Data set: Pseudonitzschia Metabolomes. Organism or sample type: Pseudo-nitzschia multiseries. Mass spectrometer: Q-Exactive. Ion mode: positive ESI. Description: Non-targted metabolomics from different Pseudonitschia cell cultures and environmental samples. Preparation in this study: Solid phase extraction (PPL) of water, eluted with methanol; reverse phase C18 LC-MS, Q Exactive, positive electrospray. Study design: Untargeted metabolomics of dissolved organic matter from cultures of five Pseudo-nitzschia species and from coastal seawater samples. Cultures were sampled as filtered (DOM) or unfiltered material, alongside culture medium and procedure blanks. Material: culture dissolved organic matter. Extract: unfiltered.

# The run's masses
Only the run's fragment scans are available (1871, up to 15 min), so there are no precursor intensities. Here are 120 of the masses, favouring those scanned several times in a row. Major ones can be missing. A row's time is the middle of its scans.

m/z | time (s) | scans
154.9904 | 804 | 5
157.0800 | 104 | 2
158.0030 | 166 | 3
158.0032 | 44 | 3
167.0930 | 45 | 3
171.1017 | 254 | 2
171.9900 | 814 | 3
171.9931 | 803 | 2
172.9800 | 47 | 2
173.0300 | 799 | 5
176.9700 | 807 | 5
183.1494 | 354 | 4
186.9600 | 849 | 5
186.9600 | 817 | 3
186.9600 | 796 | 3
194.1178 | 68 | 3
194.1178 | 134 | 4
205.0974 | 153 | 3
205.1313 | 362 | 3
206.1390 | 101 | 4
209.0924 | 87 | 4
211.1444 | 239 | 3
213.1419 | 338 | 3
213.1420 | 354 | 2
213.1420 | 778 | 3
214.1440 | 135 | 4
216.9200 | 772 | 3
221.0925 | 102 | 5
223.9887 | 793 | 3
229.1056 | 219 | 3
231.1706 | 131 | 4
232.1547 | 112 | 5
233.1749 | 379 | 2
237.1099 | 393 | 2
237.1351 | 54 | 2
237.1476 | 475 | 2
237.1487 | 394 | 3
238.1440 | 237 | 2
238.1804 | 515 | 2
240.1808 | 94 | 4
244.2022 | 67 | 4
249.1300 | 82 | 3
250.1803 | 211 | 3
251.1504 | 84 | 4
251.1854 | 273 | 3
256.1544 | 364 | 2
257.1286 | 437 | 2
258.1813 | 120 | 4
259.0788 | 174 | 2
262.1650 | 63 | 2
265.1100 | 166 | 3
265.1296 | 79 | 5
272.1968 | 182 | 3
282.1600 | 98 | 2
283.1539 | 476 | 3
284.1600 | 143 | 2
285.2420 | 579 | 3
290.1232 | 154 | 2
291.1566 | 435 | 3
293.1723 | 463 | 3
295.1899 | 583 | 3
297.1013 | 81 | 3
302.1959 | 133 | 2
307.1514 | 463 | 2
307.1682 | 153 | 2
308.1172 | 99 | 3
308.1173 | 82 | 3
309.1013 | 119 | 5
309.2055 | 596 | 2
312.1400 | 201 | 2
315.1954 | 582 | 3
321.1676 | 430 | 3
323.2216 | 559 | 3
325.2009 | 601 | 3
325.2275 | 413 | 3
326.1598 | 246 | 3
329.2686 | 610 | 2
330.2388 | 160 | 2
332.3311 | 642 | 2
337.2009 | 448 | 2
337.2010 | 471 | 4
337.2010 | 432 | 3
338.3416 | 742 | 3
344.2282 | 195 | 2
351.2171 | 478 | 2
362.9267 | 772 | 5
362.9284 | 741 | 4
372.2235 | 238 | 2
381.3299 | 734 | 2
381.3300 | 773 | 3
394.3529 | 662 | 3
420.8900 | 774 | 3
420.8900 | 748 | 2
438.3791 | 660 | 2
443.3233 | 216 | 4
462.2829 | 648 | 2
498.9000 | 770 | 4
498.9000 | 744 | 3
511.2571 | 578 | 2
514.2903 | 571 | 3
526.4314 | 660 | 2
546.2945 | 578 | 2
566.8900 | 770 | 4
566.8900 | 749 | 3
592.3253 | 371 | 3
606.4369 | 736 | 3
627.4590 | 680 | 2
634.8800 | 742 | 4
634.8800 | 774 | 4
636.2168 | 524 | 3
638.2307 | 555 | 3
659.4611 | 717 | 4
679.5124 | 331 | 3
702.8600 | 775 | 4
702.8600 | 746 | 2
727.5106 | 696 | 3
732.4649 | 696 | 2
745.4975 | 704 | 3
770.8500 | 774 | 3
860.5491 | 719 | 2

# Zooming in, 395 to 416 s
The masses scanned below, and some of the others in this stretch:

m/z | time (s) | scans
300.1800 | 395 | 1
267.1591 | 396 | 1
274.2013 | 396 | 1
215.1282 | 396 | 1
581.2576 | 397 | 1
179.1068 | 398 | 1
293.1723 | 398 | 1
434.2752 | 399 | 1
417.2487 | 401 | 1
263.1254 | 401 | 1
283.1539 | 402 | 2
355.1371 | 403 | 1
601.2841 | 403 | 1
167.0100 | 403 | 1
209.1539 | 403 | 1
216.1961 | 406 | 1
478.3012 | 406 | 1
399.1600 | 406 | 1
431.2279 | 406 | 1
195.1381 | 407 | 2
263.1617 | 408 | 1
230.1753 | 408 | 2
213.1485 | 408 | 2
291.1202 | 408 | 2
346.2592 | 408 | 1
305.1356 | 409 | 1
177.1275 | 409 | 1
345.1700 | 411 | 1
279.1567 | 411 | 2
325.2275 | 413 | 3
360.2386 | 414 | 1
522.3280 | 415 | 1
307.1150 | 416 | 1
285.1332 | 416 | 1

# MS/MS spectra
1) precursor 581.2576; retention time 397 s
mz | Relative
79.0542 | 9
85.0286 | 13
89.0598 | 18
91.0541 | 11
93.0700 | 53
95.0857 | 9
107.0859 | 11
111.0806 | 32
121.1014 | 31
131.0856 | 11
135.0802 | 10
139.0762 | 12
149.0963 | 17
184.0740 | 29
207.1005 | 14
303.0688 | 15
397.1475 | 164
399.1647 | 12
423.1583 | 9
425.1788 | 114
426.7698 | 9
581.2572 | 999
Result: Tentative composition C27H42NaO12+. (p = 0.61).
Fragment ions: 79.0542 = C6H7+; 85.0286 = C4H5O2+; 89.0598 = C4H9O2+; 91.0541 = C7H7+; 93.0700 = C7H9+; 95.0857 = C7H11+; 107.0859 = C8H11+; 111.0806 = C7H11O+; 121.1014 = C9H13+; 131.0856 = C10H11+; 135.0802 = C9H11O+; 139.0762 = C8H11O2+; 149.0963 = C10H13O+; 303.0688 = C10H16NaO9+; 397.1475 = C17H26NaO9+; 399.1647 = C19H27O9+; 425.1788 = C19H30NaO9+; 581.2572 = precursor

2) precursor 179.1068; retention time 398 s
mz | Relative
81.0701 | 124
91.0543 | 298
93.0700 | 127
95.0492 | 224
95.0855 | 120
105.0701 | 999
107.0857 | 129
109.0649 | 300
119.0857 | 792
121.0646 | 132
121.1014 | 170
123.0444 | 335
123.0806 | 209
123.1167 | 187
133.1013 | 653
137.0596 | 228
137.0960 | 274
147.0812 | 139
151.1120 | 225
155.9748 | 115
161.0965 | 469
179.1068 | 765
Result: The ion is C11H15O2+. Possibly formed in the source. (p = 1.00).
Fragment ions: 81.0701 = C6H9+ loss of C5H6O2; 91.0543 = C7H7+ loss of C4H8O2; 93.0700 = C7H9+ loss of C4H6O2; 95.0492 = C6H7O+ loss of C5H8O; 95.0855 = C7H11+ loss of C4H4O2; 105.0701 = C8H9+ loss of C3H6O2; 107.0857 = C8H11+ loss of C3H4O2; 109.0649 = C7H9O+ loss of C4H6O; 119.0857 = C9H11+ loss of C2H4O2; 121.0646 = C8H9O+ loss of C3H6O; 121.1014 = C9H13+ loss of C2H2O2; 123.0444 = C7H7O2+ loss of C4H8; 123.0806 = C8H11O+ loss of C3H4O; 123.1167 = C9H15+ loss of C2O2; 133.1013 = C10H13+ loss of CH2O2; 137.0596 = C8H9O2+ loss of C3H6; 137.0960 = C9H13O+ loss of C2H2O; 147.0812 = C10H11O+ loss of CH4O; 151.1120 = C10H15O+ loss of CO; 161.0965 = C11H13O+ loss of H2O; 179.1068 = precursor

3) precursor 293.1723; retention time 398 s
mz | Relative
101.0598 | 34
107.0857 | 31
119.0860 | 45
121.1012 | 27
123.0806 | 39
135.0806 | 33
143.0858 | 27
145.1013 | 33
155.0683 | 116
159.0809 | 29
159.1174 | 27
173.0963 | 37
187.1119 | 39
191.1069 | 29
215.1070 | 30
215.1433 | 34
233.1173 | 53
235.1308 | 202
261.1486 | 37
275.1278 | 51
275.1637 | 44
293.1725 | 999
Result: Tentative composition C15H26NaO4+. (p = 0.61).
Fragment ions: 101.0598 = C5H9O2+; 107.0857 = C8H11+; 119.0860 = C9H11+; 121.1012 = C9H13+; 123.0806 = C8H11O+; 135.0806 = C9H11O+; 143.0858 = C11H11+; 145.1013 = C11H13+; 155.0683 = C6H12NaO3+; 159.0809 = C11H11O+; 159.1174 = C12H15+; 173.0963 = C12H13O+; 187.1119 = C13H15O+; 191.1069 = C12H15O2+; 215.1433 = C15H19O+; 235.1308 = C12H20NaO3+ loss of C3H6O; 293.1725 = precursor

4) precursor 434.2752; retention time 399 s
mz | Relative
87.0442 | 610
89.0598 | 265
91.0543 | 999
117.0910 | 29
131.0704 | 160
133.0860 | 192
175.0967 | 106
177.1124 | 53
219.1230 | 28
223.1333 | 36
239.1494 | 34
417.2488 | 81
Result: [M+NH4]+ of C21H36O8, probably OCCOCCOCCOCCOCCOCCOCCOCc1ccccc1. (p = 0.74). Class: Benzene and substituted derivatives.
Structure candidates for C21H36O8 [M+NH4]+, most likely first: OCCOCCOCCOCCOCCOCCOCCOCc1ccccc1, p=0.74; something else, p=0.26
Fragment ions: 87.0442 = C4H7O2+; 89.0598 = C4H9O2+ (piece *CCOCCO); 91.0543 = C7H7+ benzyl/tropylium; 131.0704 = C6H11O3+; 133.0860 = C6H13O3+ (piece *CCOCCOCCO); 175.0967 = C8H15O4+; 177.1124 = C8H17O4+ (piece *CCOCCOCCOCCO); 417.2488 = C21H37O8+ loss of NH3

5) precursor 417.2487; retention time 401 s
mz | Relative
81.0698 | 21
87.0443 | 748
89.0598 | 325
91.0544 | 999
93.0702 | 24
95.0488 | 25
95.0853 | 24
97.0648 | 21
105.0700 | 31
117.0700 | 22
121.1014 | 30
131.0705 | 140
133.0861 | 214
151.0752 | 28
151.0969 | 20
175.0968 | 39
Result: Comes out with scan 4, and together they fit one molecule, C21H36O8, as [M+NH4]+ there and [M+H]+ here. The ion is then C21H37O8+.
Fragment ions: 87.0443 = C4H7O2+; 89.0598 = C4H9O2+; 91.0544 = C7H7+; 131.0705 = C6H11O3+; 133.0861 = C6H13O3+

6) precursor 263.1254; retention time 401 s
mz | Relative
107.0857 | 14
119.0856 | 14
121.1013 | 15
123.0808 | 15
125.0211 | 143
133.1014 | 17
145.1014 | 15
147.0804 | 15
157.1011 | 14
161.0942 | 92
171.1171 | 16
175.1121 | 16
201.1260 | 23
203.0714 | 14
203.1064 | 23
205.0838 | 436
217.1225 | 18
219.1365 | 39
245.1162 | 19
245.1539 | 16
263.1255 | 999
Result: Likely formula C13H20O4 ([M+Na]+, ion C13H20NaO4+). (p = 0.95).
Fragment ions: 125.0211 = C4H6NaO3+; 161.0942 = C9H14NaO+; 201.1260 = C12H18NaO+ loss of CH2O3; 203.1064 = C13H15O2+; 205.0838 = C10H14NaO3+ loss of C3H6O; 219.1365 = C12H20NaO2+ loss of CO2; 263.1255 = precursor

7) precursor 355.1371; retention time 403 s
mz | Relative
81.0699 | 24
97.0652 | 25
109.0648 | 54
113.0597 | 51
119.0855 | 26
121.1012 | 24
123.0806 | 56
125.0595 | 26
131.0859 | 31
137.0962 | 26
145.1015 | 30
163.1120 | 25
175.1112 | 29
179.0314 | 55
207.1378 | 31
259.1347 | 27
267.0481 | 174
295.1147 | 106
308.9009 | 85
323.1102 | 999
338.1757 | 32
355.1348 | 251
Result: Neutral losses: CH4O to 323.1102. Small ions: 123.0806 C8H11O+, 113.0597 C6H9O2+, 109.0648 C7H9O+. Ranked ion formulas (unconfirmed): C21H23O3S+ 0.10; C15H24NaO8+ 0.09. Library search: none.

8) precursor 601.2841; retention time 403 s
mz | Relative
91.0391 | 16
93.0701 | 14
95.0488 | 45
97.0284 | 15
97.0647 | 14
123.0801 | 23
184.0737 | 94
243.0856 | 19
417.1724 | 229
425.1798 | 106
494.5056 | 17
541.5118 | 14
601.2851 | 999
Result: Small ions: 97.0647 C6H9O+, 97.0284 C5H5O2+, 93.0701 C7H9+, 91.0391 C3H7O3+. Ranked ion formulas (unconfirmed): C27H46NaO13+ 0.30. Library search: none.

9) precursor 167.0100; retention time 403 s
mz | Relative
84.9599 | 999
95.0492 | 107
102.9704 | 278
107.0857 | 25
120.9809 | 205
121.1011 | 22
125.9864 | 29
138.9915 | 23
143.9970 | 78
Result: Likely calcium adduct ion: CaC3H8N2O2Na+. (p = 0.86)

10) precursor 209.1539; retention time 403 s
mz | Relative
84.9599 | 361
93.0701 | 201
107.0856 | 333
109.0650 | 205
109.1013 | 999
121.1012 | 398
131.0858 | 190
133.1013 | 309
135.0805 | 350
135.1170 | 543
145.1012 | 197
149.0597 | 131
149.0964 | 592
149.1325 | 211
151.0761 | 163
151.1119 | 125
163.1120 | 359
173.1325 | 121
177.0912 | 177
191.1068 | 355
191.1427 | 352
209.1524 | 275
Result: The ion is C13H21O2+. (p = 1.00).
Fragment ions: 93.0701 = C7H9+; 107.0856 = C8H11+; 109.0650 = C7H9O+; 109.1013 = C8H13+; 121.1012 = C9H13+ loss of C4H8O2; 131.0858 = C10H11+; 133.1013 = C10H13+ loss of C3H8O2; 135.0805 = C9H11O+ loss of C4H10O; 135.1170 = C10H15+ loss of C3H6O2; 145.1012 = C11H13+; 149.0964 = C10H13O+ loss of C3H8O; 149.1325 = C11H17+ loss of C2H4O2; 151.0761 = C9H11O2+ loss of C4H10; 151.1119 = C10H15O+ loss of C3H6O; 163.1120 = C11H15O+ loss of C2H6O; 173.1325 = C13H17+ loss of 2 H2O; 191.1427 = C13H19O+ loss of H2O; 209.1524 = precursor

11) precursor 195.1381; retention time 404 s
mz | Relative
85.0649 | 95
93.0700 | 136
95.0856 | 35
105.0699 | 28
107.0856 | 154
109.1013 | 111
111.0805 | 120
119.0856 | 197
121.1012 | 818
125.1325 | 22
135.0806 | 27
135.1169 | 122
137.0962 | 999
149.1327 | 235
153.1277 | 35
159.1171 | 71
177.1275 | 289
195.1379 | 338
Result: The ion is C12H19O2+. (p = 1.00).
Fragment ions: 85.0649 = C5H9O+; 93.0700 = C7H9+; 107.0856 = C8H11+ loss of C4H8O2; 109.1013 = C8H13+ loss of C4H6O2; 111.0805 = C7H11O+ loss of C5H8O; 119.0856 = C9H11+ loss of C3H8O2; 121.1012 = C9H13+ loss of C3H6O2; 135.1169 = C10H15+ loss of C2H4O2; 137.0962 = C9H13O+ loss of C3H6O; 149.1327 = C11H17+ loss of CH2O2; 159.1171 = C12H15+ loss of 2 H2O; 177.1275 = C12H17O+ loss of H2O; 195.1379 = precursor

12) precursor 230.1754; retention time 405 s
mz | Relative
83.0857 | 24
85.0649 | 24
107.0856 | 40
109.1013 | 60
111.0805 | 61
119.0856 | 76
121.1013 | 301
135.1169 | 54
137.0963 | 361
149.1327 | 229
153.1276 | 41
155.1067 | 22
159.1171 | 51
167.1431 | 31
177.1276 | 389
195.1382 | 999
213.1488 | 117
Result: Likely formula C12H20O3 ([M+NH4]+, ion C12H24NO3+). (p = 0.97). Class: Lactones.
Fragment ions: 109.1013 = C8H13+; 111.0805 = C7H11O+; 119.0856 = C9H11+; 121.1013 = C9H13+; 135.1169 = C10H15+; 137.0963 = C9H13O+; 149.1327 = C11H17+; 153.1276 = C10H17O+ loss of C2H7NO2; 159.1171 = C12H15+; 177.1276 = C12H17O+ loss of 2 H2O + NH3; 195.1382 = C12H19O2+ loss of H2O + NH3; 213.1488 = C12H21O3+ loss of NH3

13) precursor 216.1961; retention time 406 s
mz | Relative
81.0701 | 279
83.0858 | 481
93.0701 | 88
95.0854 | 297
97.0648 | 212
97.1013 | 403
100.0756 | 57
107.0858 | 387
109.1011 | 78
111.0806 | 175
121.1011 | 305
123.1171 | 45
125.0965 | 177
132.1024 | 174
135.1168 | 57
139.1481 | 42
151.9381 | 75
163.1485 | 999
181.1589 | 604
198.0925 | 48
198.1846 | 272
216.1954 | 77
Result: The ion is C12H26NO2+. (p = 1.00).
Fragment ions: 81.0701 = C6H9+; 83.0858 = C6H11+; 93.0701 = C7H9+; 95.0854 = C7H11+; 97.0648 = C6H9O+; 97.1013 = C7H13+; 100.0756 = C5H10NO+; 107.0858 = C8H11+; 109.1011 = C8H13+; 111.0806 = C7H11O+; 121.1011 = C9H13+; 123.1171 = C9H15+; 132.1024 = C6H14NO2+ loss of C6H12; 135.1168 = C10H15+; 139.1481 = C10H19+ loss of C2H7NO2; 163.1485 = C12H19+ loss of 2 H2O + NH3; 181.1589 = C12H21O+ loss of H2O + NH3; 198.1846 = C12H24NO+ loss of H2O; 216.1954 = precursor

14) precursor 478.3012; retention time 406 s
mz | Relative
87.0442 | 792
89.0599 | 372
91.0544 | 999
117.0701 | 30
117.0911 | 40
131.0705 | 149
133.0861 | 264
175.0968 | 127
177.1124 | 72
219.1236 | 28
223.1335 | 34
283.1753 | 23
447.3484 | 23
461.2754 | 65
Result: [M+NH4]+ of C23H40O9; best candidate, uncertain: OCCOCCOCCOCCOCCOCCOCCOCCOCc1ccccc1. (p = 0.63). Class: Benzene and substituted derivatives.
Structure candidates for C23H40O9 [M+NH4]+, most likely first: OCCOCCOCCOCCOCCOCCOCCOCCOCc1ccccc1, p=0.63; OCCOCCOCCOCCOCCOCCOCCOCC(O)Cc1ccccc1, p=0.03; something else, p=0.34
Fragment ions: 87.0442 = C4H7O2+; 89.0599 = C4H9O2+; 91.0544 = C7H7+; 131.0705 = C6H11O3+; 133.0861 = C6H13O3+; 175.0968 = C8H15O4+; 177.1124 = C8H17O4+; 461.2754 = C23H41O9+ loss of NH3

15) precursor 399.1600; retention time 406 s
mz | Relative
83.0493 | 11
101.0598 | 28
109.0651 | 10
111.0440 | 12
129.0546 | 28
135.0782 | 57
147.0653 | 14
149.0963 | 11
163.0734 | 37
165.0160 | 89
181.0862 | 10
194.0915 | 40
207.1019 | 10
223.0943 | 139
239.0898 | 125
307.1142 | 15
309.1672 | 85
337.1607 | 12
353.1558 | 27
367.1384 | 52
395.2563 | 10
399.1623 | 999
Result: Neutral losses: CH2O2 to 353.1558. Small ions: 149.0963 C10H13O+, 147.0653 C6H11O4+, 129.0546 C6H9O3+, 111.0440 C6H7O2+, 109.0651 C7H9O+, 101.0598 C5H9O2+, 83.0493 C5H7O+. No formula scored well. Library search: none.

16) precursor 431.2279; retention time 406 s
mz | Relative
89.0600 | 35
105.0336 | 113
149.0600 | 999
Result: Tentative composition C21H35O9+. Another ion of the same compound would help confirm this. (p = 0.67).
Fragment ions: 105.0336 = C7H5O+; 149.0600 = C9H9O2+

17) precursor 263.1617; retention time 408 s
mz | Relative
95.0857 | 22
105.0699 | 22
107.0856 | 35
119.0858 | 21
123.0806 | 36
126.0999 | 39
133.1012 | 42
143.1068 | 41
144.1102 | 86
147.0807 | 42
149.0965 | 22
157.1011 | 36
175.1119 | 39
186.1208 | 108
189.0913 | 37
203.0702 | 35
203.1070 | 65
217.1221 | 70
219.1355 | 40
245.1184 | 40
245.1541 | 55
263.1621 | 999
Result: Tentative composition C14H24NaO3+. Another ion of the same compound would help confirm this.

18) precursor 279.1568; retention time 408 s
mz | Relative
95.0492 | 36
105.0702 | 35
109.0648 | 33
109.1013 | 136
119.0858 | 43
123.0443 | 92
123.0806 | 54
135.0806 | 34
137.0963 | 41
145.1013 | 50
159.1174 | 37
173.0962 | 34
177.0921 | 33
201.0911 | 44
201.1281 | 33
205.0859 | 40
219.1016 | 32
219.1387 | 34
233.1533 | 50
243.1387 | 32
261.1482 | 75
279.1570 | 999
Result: Tentative composition C14H24NaO4+. This spectrum alone may not be enough to confirm it. (p = 0.52).
Fragment ions: 95.0492 = C6H7O+; 105.0702 = C8H9+; 109.0648 = C7H9O+; 109.1013 = C8H13+; 119.0858 = C9H11+; 123.0443 = C7H7O2+; 123.0806 = C8H11O+; 135.0806 = C9H11O+; 137.0963 = C9H13O+; 145.1013 = C11H13+; 159.1174 = C12H15+; 173.0962 = C12H13O+; 177.0921 = C11H13O2+; 201.1281 = C14H17O+; 219.1387 = C14H19O2+; 279.1570 = precursor

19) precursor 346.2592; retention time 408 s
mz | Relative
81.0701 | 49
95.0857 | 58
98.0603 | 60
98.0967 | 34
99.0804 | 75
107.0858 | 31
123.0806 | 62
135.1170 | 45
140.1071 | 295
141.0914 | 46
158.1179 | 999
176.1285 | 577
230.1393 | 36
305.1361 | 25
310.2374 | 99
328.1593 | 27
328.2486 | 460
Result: Likely formula C18H35NO5 ([M+H]+, ion C18H36NO5+). (p = 0.99).
Fragment ions: 81.0701 = C6H9+; 95.0857 = C7H11+; 98.0603 = C5H8NO+; 99.0804 = C6H11O+; 123.0806 = C8H11O+; 135.1170 = C10H15+; 140.1071 = C8H14NO+; 141.0914 = C8H13O2+; 158.1179 = C8H16NO2+; 176.1285 = C8H18NO3+; 310.2374 = C18H32NO3+ loss of 2 H2O; 328.2486 = C18H34NO4+ loss of H2O

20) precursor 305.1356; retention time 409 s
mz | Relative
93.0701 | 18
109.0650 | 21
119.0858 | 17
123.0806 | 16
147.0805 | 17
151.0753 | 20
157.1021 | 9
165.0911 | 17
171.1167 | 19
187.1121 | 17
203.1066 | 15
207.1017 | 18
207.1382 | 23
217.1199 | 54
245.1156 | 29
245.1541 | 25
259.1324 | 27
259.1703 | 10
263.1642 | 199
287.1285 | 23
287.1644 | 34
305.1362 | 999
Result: Tentative composition C15H22NaO5+. This scan alone may not settle the call.

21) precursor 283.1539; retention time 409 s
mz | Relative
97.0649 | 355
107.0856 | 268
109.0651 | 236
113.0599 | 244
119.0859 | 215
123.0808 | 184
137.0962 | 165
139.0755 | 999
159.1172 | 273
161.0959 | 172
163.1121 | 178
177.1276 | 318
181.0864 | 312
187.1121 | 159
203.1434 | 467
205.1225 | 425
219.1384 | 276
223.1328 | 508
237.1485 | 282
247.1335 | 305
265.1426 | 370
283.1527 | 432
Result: Likely formula C15H22O5 ([M+H]+, ion C15H23O5+). (p = 0.74).
Structure candidates for C15H22O5 [M+H]+, most likely first: artemisinin, CC1CCC2C(C)C(=O)OC3OC4(C)CCC1C32OO4, p=0.16; CC1CCC2CC(=O)OC3(C)OC4(C)CCC1C23OO4, p=0.10; CC1C(=O)OC2OC3(C)CCC4(OO3)C(C)CCC1C24, p=0.06; CC(=O)OC1CCC(C)(C)C23C=CC(C)(OO2)OC13C, p=0.03; something else, p=0.65
Fragment ions: 97.0649 = C6H9O+; 107.0856 = C8H11+; 109.0651 = C7H9O+; 113.0599 = C6H9O2+; 119.0859 = C9H11+; 123.0808 = C8H11O+; 137.0962 = C9H13O+; 139.0755 = C8H11O2+; 159.1172 = C12H15+; 161.0959 = C11H13O+; 163.1121 = C11H15O+; 177.1276 = C12H17O+; 181.0864 = C10H13O3+; 187.1121 = C13H15O+; 203.1434 = C14H19O+ loss of CH4O4; 205.1225 = C13H17O2+ loss of C2H6O3; 219.1384 = C14H19O2+ loss of CH2O2 + H2O; 223.1328 = C13H19O3+ loss of C2H4O2; 237.1485 = C14H21O3+ loss of CH2O2; 247.1335 = C15H19O3+ loss of 2 H2O; 283.1527 = precursor

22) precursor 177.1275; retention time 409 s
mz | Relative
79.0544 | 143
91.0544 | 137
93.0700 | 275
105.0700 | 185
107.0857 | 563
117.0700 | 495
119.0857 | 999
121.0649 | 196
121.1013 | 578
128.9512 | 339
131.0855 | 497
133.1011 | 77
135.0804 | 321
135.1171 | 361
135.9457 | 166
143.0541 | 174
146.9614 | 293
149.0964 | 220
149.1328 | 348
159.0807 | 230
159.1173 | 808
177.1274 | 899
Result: The ion is C12H17O+. (p = 1.00).
Fragment ions: 79.0544 = C6H7+ loss of C6H10O; 91.0544 = C7H7+ loss of C5H10O; 93.0700 = C7H9+ loss of C5H8O; 105.0700 = C8H9+ loss of C4H8O; 107.0857 = C8H11+ loss of C4H6O; 117.0700 = C9H9+ loss of C3H8O; 119.0857 = C9H11+ loss of C3H6O; 121.0649 = C8H9O+ loss of C4H8; 121.1013 = C9H13+ loss of C3H4O; 131.0855 = C10H11+ loss of C2H6O; 133.1011 = C10H13+ loss of C2H4O; 135.0804 = C9H11O+ loss of C3H6; 135.1171 = C10H15+ loss of C2H2O; 149.0964 = C10H13O+ loss of C2H4; 149.1328 = C11H17+ loss of CO; 159.1173 = C12H15+ loss of H2O; 177.1274 = precursor

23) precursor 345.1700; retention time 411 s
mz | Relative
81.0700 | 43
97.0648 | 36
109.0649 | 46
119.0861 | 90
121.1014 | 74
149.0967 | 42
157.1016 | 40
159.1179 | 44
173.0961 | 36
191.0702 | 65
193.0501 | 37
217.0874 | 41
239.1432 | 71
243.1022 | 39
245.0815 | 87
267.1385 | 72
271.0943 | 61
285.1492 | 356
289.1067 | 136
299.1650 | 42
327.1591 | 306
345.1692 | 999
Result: The ion is C20H25O5+. (p = 1.00).
Fragment ions: 81.0700 = C6H9+; 97.0648 = C6H9O+; 109.0649 = C7H9O+; 119.0861 = C9H11+; 121.1014 = C9H13+; 149.0967 = C10H13O+; 157.1016 = C12H13+; 159.1179 = C12H15+; 173.0961 = C12H13O+; 191.0702 = C11H11O3+; 193.0501 = C10H9O4+; 239.1432 = C17H19O+; 243.1022 = C15H15O3+; 245.0815 = C14H13O4+; 267.1385 = C18H19O2+ loss of C2H6O3; 285.1492 = C18H21O3+ loss of C2H4O2; 289.1067 = C16H17O5+ loss of C4H8; 299.1650 = C19H23O3+ loss of CH2O2; 327.1591 = C20H23O4+ loss of H2O; 345.1692 = precursor

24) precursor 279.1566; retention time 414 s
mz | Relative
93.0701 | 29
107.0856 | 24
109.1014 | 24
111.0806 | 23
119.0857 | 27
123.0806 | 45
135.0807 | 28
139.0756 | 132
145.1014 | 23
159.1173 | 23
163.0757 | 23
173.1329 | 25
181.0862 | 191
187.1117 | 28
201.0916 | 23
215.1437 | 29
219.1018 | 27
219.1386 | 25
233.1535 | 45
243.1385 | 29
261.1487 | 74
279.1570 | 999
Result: Tentative composition C14H24NaO4+. This scan alone may not settle the call. (p = 0.71).
Fragment ions: 93.0701 = C7H9+; 107.0856 = C8H11+; 109.1014 = C8H13+; 111.0806 = C7H11O+; 119.0857 = C9H11+; 123.0806 = C8H11O+; 135.0807 = C9H11O+; 139.0756 = C8H11O2+; 145.1014 = C11H13+; 159.1173 = C12H15+; 173.1329 = C13H17+; 181.0862 = C10H13O3+; 187.1117 = C13H15O+; 219.1386 = C14H19O2+; 279.1570 = precursor

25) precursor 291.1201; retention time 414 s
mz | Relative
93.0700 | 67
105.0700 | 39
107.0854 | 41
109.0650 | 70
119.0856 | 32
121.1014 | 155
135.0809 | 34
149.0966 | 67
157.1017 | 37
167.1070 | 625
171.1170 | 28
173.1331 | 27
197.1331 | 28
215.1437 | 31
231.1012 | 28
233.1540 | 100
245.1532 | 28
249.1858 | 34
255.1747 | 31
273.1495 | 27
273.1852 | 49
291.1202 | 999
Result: The ion is C14H20NaO5+. Another ion of the same compound would help confirm this. (p = 0.95).
Fragment ions: 93.0700 = C7H9+; 105.0700 = C8H9+; 107.0854 = C8H11+; 109.0650 = C7H9O+; 119.0856 = C9H11+; 121.1014 = C9H13+; 135.0809 = C9H11O+; 149.0966 = C10H13O+; 157.1017 = C12H13+; 167.1070 = C10H15O2+; 171.1170 = C13H15+; 173.1331 = C13H17+; 231.1012 = C14H15O3+; 291.1202 = precursor

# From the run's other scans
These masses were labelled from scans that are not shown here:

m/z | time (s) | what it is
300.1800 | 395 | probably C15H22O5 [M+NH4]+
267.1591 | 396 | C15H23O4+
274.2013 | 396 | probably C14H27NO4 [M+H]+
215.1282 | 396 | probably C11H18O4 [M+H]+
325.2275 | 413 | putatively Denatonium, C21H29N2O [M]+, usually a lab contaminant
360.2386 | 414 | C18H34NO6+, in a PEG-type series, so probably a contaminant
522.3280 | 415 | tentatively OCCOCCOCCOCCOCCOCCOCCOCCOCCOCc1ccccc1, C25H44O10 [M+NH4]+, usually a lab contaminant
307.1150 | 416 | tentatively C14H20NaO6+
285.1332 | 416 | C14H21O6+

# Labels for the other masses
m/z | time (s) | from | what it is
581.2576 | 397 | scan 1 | tentatively C27H42NaO12+
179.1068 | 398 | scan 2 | C11H15O2+
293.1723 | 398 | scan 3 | tentatively C15H26NaO4+
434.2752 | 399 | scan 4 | likely OCCOCCOCCOCCOCCOCCOCCOCc1ccccc1, C21H36O8 [M+NH4]+, usually a lab contaminant
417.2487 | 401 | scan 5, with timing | probably [M+H]+ of the molecule that gives 434.2752 (likely OCCOCCOCCOCCOCCOCCOCCOCc1ccccc1), usually a lab contaminant
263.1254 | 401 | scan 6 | probably C13H20O4 [M+Na]+
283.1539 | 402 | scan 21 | probably C15H22O5 [M+H]+
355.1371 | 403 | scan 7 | unknown
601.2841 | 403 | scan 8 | unknown
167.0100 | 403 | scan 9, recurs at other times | probably a calcium adduct ion (perhaps background, or a peak's tail)
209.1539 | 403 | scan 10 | C13H21O2+
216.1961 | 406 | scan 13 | C12H26NO2+
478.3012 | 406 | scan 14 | tentatively OCCOCCOCCOCCOCCOCCOCCOCCOCc1ccccc1, C23H40O9 [M+NH4]+, usually a lab contaminant
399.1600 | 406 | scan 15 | unknown
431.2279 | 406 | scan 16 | tentatively C21H35O9+
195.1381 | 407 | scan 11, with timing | probably [M+H-H2O]+ of the molecule that gives 230.1753 (C12H20O3)
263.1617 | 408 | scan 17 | tentatively C14H24NaO3+
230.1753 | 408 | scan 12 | probably C12H20O3 [M+NH4]+
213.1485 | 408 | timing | probably [M+H]+ of the molecule that gives 230.1753 (C12H20O3)
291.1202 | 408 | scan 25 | probably C14H20NaO5+
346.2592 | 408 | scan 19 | probably C18H35NO5 [M+H]+
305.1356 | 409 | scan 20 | tentatively C15H22NaO5+
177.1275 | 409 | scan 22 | C12H17O+
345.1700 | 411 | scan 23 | C20H25O5+
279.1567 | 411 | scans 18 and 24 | tentatively C14H24NaO4+

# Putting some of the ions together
- At 399 s, 2 masses probably come from one molecule, likely OCCOCCOCCOCCOCCOCCOCCOCc1ccccc1 (C21H36O8), usually a lab contaminant: 434.2752 [M+NH4]+ and 417.2487 [M+H]+.
- At 408 s, 3 masses probably come from one molecule, C12H20O3: 230.1753 [M+NH4]+, 213.1485 [M+H]+ and 195.1381 [M+H-H2O]+.